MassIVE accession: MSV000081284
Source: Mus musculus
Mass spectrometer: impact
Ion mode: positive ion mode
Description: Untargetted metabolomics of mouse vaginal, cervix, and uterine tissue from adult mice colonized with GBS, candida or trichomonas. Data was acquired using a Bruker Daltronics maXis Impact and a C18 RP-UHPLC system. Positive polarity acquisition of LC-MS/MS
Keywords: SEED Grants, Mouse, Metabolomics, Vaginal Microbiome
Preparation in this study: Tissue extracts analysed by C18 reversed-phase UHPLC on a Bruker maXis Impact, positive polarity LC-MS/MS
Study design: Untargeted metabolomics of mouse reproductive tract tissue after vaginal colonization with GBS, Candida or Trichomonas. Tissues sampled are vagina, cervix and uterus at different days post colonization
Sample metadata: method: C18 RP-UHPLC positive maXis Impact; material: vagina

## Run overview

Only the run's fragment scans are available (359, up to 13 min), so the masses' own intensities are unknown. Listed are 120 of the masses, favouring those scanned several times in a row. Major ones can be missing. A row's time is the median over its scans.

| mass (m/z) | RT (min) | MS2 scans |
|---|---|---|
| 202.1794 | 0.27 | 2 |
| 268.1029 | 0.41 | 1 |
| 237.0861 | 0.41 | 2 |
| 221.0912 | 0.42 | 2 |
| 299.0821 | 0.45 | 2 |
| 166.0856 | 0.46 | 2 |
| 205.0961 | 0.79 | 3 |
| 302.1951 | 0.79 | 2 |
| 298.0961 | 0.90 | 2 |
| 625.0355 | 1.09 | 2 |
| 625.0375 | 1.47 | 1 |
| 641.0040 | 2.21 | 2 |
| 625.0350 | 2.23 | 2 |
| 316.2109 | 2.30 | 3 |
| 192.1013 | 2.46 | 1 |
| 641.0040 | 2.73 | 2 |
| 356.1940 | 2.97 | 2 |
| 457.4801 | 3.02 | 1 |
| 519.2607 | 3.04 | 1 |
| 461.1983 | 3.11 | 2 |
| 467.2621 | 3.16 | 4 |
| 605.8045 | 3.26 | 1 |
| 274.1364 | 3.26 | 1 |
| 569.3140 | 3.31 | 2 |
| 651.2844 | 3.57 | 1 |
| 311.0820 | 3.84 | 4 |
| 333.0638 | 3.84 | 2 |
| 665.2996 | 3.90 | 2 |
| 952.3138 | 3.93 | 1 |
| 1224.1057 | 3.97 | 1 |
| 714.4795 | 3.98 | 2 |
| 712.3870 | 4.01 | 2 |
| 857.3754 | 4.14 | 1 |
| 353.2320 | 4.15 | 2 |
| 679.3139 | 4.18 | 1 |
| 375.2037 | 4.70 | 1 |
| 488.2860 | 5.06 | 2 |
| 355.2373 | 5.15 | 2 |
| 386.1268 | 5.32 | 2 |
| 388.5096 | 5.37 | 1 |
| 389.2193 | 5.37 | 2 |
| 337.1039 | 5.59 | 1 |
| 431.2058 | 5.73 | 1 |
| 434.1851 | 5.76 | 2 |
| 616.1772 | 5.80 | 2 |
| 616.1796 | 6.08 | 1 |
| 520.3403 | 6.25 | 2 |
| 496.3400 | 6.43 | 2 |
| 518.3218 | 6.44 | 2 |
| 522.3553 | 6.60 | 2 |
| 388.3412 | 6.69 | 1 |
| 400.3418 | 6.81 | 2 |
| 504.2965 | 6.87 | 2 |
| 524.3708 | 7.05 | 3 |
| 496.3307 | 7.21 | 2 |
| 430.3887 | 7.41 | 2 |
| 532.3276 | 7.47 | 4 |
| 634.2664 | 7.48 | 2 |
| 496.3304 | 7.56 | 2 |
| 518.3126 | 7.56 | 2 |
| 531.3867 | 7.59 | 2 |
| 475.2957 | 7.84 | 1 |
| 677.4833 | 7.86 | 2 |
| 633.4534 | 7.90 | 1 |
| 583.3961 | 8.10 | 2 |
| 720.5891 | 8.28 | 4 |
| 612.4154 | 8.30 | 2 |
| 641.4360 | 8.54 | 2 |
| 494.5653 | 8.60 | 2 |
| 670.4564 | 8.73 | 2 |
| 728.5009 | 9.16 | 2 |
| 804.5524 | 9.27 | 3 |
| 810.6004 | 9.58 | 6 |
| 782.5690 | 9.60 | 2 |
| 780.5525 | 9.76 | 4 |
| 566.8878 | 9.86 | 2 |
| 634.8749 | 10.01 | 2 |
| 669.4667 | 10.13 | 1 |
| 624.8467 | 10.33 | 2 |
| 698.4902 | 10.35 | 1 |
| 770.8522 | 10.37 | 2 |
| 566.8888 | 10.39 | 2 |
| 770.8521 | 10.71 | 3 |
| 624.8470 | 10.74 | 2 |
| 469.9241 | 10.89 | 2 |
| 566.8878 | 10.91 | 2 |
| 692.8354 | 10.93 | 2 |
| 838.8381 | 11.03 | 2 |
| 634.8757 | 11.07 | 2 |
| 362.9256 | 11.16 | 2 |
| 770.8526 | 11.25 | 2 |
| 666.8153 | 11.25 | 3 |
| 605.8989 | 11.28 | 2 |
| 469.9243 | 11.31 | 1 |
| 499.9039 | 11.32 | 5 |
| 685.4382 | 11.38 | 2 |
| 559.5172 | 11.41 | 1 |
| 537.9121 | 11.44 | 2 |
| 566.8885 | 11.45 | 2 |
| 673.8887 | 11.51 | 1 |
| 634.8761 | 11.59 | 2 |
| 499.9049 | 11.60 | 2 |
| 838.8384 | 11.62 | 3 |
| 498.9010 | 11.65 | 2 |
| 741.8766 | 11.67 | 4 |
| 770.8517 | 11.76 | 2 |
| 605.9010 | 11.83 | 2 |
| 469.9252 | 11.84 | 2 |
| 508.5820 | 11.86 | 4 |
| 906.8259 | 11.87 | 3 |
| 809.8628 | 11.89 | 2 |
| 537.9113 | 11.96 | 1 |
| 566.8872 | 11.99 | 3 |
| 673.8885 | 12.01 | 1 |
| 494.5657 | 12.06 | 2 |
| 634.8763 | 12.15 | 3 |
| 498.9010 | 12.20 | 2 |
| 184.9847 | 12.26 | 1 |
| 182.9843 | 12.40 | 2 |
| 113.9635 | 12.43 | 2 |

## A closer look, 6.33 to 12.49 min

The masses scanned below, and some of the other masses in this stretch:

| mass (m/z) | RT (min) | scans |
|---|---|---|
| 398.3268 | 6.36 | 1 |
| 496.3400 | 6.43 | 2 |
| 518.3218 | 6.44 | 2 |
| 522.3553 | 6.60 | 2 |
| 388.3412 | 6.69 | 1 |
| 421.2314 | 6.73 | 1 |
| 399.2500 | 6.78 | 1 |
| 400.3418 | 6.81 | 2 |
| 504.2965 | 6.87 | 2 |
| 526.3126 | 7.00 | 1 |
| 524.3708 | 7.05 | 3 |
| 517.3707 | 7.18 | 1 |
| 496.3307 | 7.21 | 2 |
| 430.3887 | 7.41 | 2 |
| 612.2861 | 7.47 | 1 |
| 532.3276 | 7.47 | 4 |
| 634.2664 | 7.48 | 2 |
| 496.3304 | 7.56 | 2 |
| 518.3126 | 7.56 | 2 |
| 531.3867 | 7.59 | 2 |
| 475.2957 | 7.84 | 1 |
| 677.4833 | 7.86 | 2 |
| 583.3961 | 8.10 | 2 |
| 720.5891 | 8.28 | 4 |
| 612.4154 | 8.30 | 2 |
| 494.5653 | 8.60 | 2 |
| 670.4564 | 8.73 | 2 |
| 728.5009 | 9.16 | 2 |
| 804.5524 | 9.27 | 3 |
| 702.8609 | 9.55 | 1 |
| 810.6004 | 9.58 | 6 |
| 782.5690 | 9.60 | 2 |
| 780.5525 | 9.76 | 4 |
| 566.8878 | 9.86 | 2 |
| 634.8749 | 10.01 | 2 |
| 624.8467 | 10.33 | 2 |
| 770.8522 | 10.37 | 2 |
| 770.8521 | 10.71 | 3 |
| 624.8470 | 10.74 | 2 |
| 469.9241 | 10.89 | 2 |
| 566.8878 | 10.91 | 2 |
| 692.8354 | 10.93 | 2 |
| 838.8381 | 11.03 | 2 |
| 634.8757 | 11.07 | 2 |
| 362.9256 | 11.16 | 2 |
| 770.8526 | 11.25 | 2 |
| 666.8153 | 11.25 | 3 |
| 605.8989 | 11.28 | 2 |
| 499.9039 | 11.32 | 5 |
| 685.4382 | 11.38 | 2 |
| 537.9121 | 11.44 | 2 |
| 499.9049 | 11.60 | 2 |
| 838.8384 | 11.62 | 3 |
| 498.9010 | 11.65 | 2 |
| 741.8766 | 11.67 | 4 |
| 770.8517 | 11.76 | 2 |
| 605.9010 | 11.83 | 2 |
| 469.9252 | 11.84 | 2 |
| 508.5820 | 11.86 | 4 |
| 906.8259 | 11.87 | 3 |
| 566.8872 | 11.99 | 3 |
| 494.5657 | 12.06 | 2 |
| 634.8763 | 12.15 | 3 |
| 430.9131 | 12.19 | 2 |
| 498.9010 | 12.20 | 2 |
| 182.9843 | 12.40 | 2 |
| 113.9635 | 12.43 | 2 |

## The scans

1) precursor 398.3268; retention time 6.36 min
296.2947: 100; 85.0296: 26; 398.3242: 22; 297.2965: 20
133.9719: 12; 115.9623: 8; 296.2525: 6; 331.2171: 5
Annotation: Ion formula C23H44NO4+; adduct and structure open. Estimated probability 0.97. Class: Fatty Acyls. This scan alone may not settle the call.
Assigned peaks:
  m/z 398.3242 C23H44NO4+ (precursor)
  m/z 296.2947 C19H38NO+

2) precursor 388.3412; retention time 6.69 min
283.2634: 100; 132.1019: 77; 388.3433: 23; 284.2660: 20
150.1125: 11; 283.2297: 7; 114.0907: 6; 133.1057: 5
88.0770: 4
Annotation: Likely 2-[bis(2-hydroxyethyl)amino]ethyl hexadecanoate, CCCCCCCCCCCCCCCC(=O)OCCN(CCO)CCO or a close isomer (C22H45NO4, [M+H]+). Estimated probability 0.71. Class: Fatty Acyls.
Assigned peaks:
  m/z 388.3433 C22H46NO4+ (precursor)
  m/z 283.2634 C18H35O2+
  m/z 150.1125 C6H16NO3+
  m/z 132.1019 C6H14NO2+
  m/z 114.0907 C6H12NO+

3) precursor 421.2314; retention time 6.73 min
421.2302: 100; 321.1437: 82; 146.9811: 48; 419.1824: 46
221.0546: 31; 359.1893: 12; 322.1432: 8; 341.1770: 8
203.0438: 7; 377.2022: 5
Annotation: [M+Na]+ of C18H39O7P, probably Tri(butoxyethyl)phosphate, CCCCOCCOP(=O)(OCCOCCCC)OCCOCCCC. Estimated probability 0.88. Class: Organic phosphoric acids and derivatives.
Chance of each structure for C18H39O7P [M+Na]+:
  Tri(butoxyethyl)phosphate, CCCCOCCOP(=O)(OCCOCCCC)OCCOCCCC, p=0.88
  something else, p=0.12
Assigned peaks:
  m/z 421.2302 C18H39NaO7P+ (precursor)
  m/z 321.1437 C12H27NaO6P+
  m/z 221.0546 C6H15NaO5P+
  m/z 203.0438 C6H13NaO4P+
  m/z 146.9811 C2H5NaO4P+

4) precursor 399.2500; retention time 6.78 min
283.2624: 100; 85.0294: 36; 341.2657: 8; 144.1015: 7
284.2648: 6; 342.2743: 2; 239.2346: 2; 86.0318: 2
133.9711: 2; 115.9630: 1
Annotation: Comes out with scan 3, and the two masses fit one molecule, C18H39O7P, as [M+Na]+ there and [M+H]+ here. That would make the ion C18H40O7P+.

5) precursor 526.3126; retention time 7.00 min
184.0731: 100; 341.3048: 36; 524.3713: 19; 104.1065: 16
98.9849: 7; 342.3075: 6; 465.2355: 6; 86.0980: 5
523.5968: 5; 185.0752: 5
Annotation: Probably LPS 18:0, C24H48NO9P, as [M+H]+. Estimated probability 0.77.
Assigned peaks:
  m/z 341.3048 C21H41O3+
  m/z 184.0731 C5H15NO4P+
  m/z 104.1065 C5H14NO+
  m/z 98.9849 H4O4P+

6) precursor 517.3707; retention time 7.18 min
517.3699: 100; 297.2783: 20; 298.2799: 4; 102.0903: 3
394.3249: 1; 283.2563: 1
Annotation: Tentative composition C26H54NaO8+. This ion alone may not settle the call. Estimated probability 0.73.
Assigned peaks:
  m/z 517.3699 C26H54NaO8+ (precursor)
  m/z 297.2783 C19H37O2+

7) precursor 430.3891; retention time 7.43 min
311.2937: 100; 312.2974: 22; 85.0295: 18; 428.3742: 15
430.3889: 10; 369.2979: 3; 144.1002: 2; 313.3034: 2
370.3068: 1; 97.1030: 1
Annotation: Tentatively bis(2-hydroxyethyl)-methyl-(2-octadecanoyloxyethyl)azanium, CCCCCCCCCCCCCCCCCC(=O)OCC[N+](C)(CCO)CCO or a related isomer (C25H52NO4, [M]+). This scan alone may not settle the call. Estimated probability 0.56.
Assigned peaks:
  m/z 430.3889 C25H52NO4+ (precursor)
  m/z 311.2937 C20H39O2+

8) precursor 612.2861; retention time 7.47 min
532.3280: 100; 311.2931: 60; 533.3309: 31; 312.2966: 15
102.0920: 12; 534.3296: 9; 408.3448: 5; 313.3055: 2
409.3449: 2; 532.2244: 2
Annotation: Mass differences fit SO3 to 532.3280. Small ions: 102.0920 C5H12NO+.

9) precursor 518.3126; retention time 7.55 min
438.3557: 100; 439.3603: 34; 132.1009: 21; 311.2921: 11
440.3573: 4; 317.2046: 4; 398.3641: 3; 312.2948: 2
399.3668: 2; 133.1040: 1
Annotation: C24H49NNaO7S+; most likely C24H49NO7S as [M+Na]+. No structure assigned. Estimated probability 0.89.
Chance of each structure for C24H49NO7S [M+Na]+:
  CCCCCCCCCCCCCCCCCC(=O)OCCN(CCO)CCOS(=O)(=O)O (in silico), p=0.21
  something else, p=0.79
Assigned peaks:
  m/z 438.3557 C24H49NNaO4+
  m/z 311.2921 C20H39O2+
  m/z 132.1009 C6H14NO2+

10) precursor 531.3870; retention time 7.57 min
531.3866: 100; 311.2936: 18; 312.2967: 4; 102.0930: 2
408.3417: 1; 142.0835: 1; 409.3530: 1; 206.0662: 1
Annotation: C27H56NaO8+; most likely C27H56O8 as [M+Na]+. No structure assigned. Estimated probability 0.71. Class: Organooxygen compounds. This ion alone may not settle the call.
Assigned peaks:
  m/z 531.3866 C27H56NaO8+ (precursor)
  m/z 311.2936 C20H39O2+

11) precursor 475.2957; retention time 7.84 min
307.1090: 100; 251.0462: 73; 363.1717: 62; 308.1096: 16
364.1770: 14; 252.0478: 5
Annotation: C28H44O4P+; most likely C28H43O4P as [M+H]+. No structure assigned. Estimated probability 0.90. Class: Organic phosphoric acids and derivatives.
Assigned peaks:
  m/z 363.1717 C20H28O4P+
  m/z 307.1090 C16H20O4P+
  m/z 251.0462 C12H12O4P+

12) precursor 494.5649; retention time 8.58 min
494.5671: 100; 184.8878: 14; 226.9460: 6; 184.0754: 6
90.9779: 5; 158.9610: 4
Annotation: Likely inorganic or metal-containing ion. Estimated probability 0.80.

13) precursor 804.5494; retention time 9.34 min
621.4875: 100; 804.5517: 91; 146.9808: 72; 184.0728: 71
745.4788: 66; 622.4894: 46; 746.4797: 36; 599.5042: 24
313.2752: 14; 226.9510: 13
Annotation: A weak lead: PC 36:4, C44H80NO8P, [M+Na]+. Estimated probability 0.60.
Assigned peaks:
  m/z 804.5517 C44H80NNaO8P+ (precursor)
  m/z 746.4797 C41H72NaO8P+•
  m/z 745.4788 C41H71NaO8P+
  m/z 146.9808 C2H5NaO4P+

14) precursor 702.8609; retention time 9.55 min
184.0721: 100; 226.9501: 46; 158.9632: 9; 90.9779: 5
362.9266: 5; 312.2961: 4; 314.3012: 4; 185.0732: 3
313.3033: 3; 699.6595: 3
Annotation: Likely salt cluster ion. This scan alone may not settle the call. Estimated probability 0.80.

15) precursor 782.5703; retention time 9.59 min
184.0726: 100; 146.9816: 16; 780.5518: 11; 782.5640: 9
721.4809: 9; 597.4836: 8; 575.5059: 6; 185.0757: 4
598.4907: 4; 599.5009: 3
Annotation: Tentative composition C44H81NO8P+. Estimated probability 0.70. Class: Glycerophospholipids.
Assigned peaks:
  m/z 782.5640 C44H81NO8P+ (precursor)
  m/z 575.5059 C37H67O4+
  m/z 184.0726 C5H15NO4P+

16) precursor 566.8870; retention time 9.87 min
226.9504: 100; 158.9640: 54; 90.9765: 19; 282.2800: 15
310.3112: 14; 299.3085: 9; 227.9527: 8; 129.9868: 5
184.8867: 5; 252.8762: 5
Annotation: Likely salt cluster ion. Estimated probability 0.80.

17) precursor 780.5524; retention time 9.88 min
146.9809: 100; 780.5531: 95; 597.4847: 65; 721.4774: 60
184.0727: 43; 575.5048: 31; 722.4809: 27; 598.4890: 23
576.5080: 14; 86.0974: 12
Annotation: A weak lead: PC 34:2, C42H80NO8P, [M+Na]+. Estimated probability 0.52.
Assigned peaks:
  m/z 780.5531 C42H80NNaO8P+ (precursor)
  m/z 721.4774 C39H71NaO8P+
  m/z 575.5048 C37H67O4+
  m/z 146.9809 C2H5NaO4P+
  m/z 86.0974 C5H12N+

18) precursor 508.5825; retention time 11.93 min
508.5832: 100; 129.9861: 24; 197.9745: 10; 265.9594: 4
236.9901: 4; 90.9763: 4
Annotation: Tentative composition C35H74N+. This scan alone may not settle the call.

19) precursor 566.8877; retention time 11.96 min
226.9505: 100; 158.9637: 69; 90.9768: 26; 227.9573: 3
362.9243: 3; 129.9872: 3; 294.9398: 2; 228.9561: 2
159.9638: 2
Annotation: Likely salt cluster ion. Estimated probability 0.80.

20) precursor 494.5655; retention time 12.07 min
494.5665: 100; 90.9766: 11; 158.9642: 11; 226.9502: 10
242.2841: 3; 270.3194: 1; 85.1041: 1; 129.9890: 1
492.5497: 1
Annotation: Likely inorganic or metal-containing ion. This scan alone may not settle the call. Estimated probability 0.63.

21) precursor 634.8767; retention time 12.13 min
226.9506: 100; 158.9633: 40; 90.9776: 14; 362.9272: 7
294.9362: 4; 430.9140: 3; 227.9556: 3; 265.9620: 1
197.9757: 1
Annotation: Likely salt cluster ion. Estimated probability 0.80.

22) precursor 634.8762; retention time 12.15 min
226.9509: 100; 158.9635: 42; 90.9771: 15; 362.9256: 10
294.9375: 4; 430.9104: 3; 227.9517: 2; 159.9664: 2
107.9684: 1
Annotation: Likely salt cluster ion. Estimated probability 0.80.

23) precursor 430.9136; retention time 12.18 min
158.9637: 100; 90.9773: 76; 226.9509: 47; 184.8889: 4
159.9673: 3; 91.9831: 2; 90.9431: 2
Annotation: Likely salt cluster ion. Estimated probability 0.80.

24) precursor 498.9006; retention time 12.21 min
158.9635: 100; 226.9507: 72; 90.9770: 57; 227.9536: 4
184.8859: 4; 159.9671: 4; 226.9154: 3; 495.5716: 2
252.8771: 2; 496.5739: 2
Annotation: Likely salt cluster ion. Estimated probability 0.96.

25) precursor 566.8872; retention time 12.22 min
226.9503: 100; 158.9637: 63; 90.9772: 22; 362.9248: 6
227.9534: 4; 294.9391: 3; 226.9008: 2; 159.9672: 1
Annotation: Likely salt cluster ion. Estimated probability 0.80.

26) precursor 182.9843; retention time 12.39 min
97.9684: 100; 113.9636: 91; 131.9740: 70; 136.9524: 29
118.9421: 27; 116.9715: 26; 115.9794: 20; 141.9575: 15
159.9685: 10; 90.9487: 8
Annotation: Likely inorganic or metal-containing ion. Estimated probability 0.80.

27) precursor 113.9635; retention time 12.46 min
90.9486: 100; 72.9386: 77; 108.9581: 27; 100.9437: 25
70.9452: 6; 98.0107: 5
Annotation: Likely inorganic or metal-containing ion. Estimated probability 0.80.

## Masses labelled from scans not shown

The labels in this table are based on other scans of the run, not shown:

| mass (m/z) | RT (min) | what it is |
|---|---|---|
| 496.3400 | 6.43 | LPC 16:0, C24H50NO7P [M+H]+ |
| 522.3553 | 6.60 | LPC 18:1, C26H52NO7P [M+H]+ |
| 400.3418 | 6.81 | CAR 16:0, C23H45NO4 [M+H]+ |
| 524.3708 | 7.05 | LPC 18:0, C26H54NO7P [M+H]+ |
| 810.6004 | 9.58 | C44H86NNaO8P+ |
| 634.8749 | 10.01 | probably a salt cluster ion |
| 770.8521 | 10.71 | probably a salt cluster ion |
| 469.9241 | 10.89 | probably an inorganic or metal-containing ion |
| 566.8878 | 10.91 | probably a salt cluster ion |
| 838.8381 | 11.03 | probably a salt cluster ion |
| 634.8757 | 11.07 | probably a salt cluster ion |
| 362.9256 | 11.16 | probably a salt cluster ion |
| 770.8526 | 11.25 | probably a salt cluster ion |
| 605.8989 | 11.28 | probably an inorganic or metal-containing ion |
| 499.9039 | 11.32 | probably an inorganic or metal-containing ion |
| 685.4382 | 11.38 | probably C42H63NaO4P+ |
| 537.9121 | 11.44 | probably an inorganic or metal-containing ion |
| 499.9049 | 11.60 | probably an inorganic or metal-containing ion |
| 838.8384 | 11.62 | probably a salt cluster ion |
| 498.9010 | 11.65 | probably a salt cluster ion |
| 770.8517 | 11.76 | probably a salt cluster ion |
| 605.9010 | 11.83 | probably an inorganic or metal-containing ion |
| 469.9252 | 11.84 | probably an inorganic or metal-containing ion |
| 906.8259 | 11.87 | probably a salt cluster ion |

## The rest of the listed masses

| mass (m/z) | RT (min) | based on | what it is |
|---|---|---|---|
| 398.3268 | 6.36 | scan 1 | probably C23H44NO4+ |
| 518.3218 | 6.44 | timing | probably [M+Na]+ of the molecule that gives 496.3400 (LPC 16:0) |
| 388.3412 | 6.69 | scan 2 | likely 2-[bis(2-hydroxyethyl)amino]ethyl hexadecanoate or an isomer, C22H45NO4 [M+H]+, usually a lab contaminant |
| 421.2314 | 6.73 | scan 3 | likely Tri(butoxyethyl)phosphate, C18H39O7P [M+Na]+, usually a lab contaminant |
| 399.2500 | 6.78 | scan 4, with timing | probably [M+H]+ of the molecule that gives 421.2314 (likely Tri(butoxyethyl)phosphate), usually a lab contaminant |
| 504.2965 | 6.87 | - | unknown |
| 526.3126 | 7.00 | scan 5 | likely LPS 18:0, C24H48NO9P [M+H]+ |
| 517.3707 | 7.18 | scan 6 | tentatively C26H54NaO8+ |
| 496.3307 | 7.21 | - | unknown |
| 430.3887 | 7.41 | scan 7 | tentatively bis(2-hydroxyethyl)-methyl-(2-octadecanoyloxyethyl)azanium or an isomer, C25H52NO4 [M]+, usually a lab contaminant |
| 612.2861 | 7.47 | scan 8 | unknown |
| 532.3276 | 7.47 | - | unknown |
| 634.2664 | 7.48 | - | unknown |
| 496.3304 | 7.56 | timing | probably [M+H]+ of the molecule that gives 518.3126 (C24H49NO7S) |
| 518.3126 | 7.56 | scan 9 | probably C24H49NO7S [M+Na]+ |
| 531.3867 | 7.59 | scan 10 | probably C27H56O8 [M+Na]+ |
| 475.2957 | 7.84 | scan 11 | probably C28H43O4P [M+H]+ |
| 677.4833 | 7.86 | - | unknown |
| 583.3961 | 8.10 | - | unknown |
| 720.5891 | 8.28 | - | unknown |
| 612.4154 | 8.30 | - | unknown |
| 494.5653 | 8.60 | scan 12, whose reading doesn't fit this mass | unknown |
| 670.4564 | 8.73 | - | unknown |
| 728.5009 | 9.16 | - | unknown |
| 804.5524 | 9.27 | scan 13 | tentatively PC 36:4, C44H80NO8P [M+Na]+ |
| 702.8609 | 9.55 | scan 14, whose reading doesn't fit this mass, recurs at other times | unknown (perhaps background, or a peak's tail) |
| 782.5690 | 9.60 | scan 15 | tentatively C44H81NO8P+ |
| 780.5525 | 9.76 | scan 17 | tentatively PC 34:2, C42H80NO8P [M+Na]+ |
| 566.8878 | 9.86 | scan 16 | probably a salt cluster ion |
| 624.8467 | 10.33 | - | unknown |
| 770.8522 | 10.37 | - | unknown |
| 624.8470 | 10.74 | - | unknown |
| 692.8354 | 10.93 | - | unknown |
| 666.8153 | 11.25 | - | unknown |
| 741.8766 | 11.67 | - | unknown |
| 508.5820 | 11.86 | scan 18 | tentatively C35H74N+ |
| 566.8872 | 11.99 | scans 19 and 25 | probably a salt cluster ion |
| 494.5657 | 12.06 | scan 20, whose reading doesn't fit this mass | unknown |
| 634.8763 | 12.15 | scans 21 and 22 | probably a salt cluster ion |
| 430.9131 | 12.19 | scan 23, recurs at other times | probably a salt cluster ion (perhaps background, or a peak's tail) |
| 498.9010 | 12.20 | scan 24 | probably a salt cluster ion |
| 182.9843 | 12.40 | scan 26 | probably an inorganic or metal-containing ion |
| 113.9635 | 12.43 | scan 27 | probably an inorganic or metal-containing ion |

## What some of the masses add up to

- At 6.43 min, 2 masses probably come from one molecule, LPC 16:0 (C24H50NO7P): 496.3400 [M+H]+ and 518.3218 [M+Na]+.
- At 6.73 min, 2 masses probably come from one molecule, likely Tri(butoxyethyl)phosphate (C18H39O7P), usually a lab contaminant: 421.2314 [M+Na]+ and 399.2500 [M+H]+.
- At 7.56 min, 2 masses probably come from one molecule, C24H49NO7S: 518.3126 [M+Na]+ and 496.3304 [M+H]+.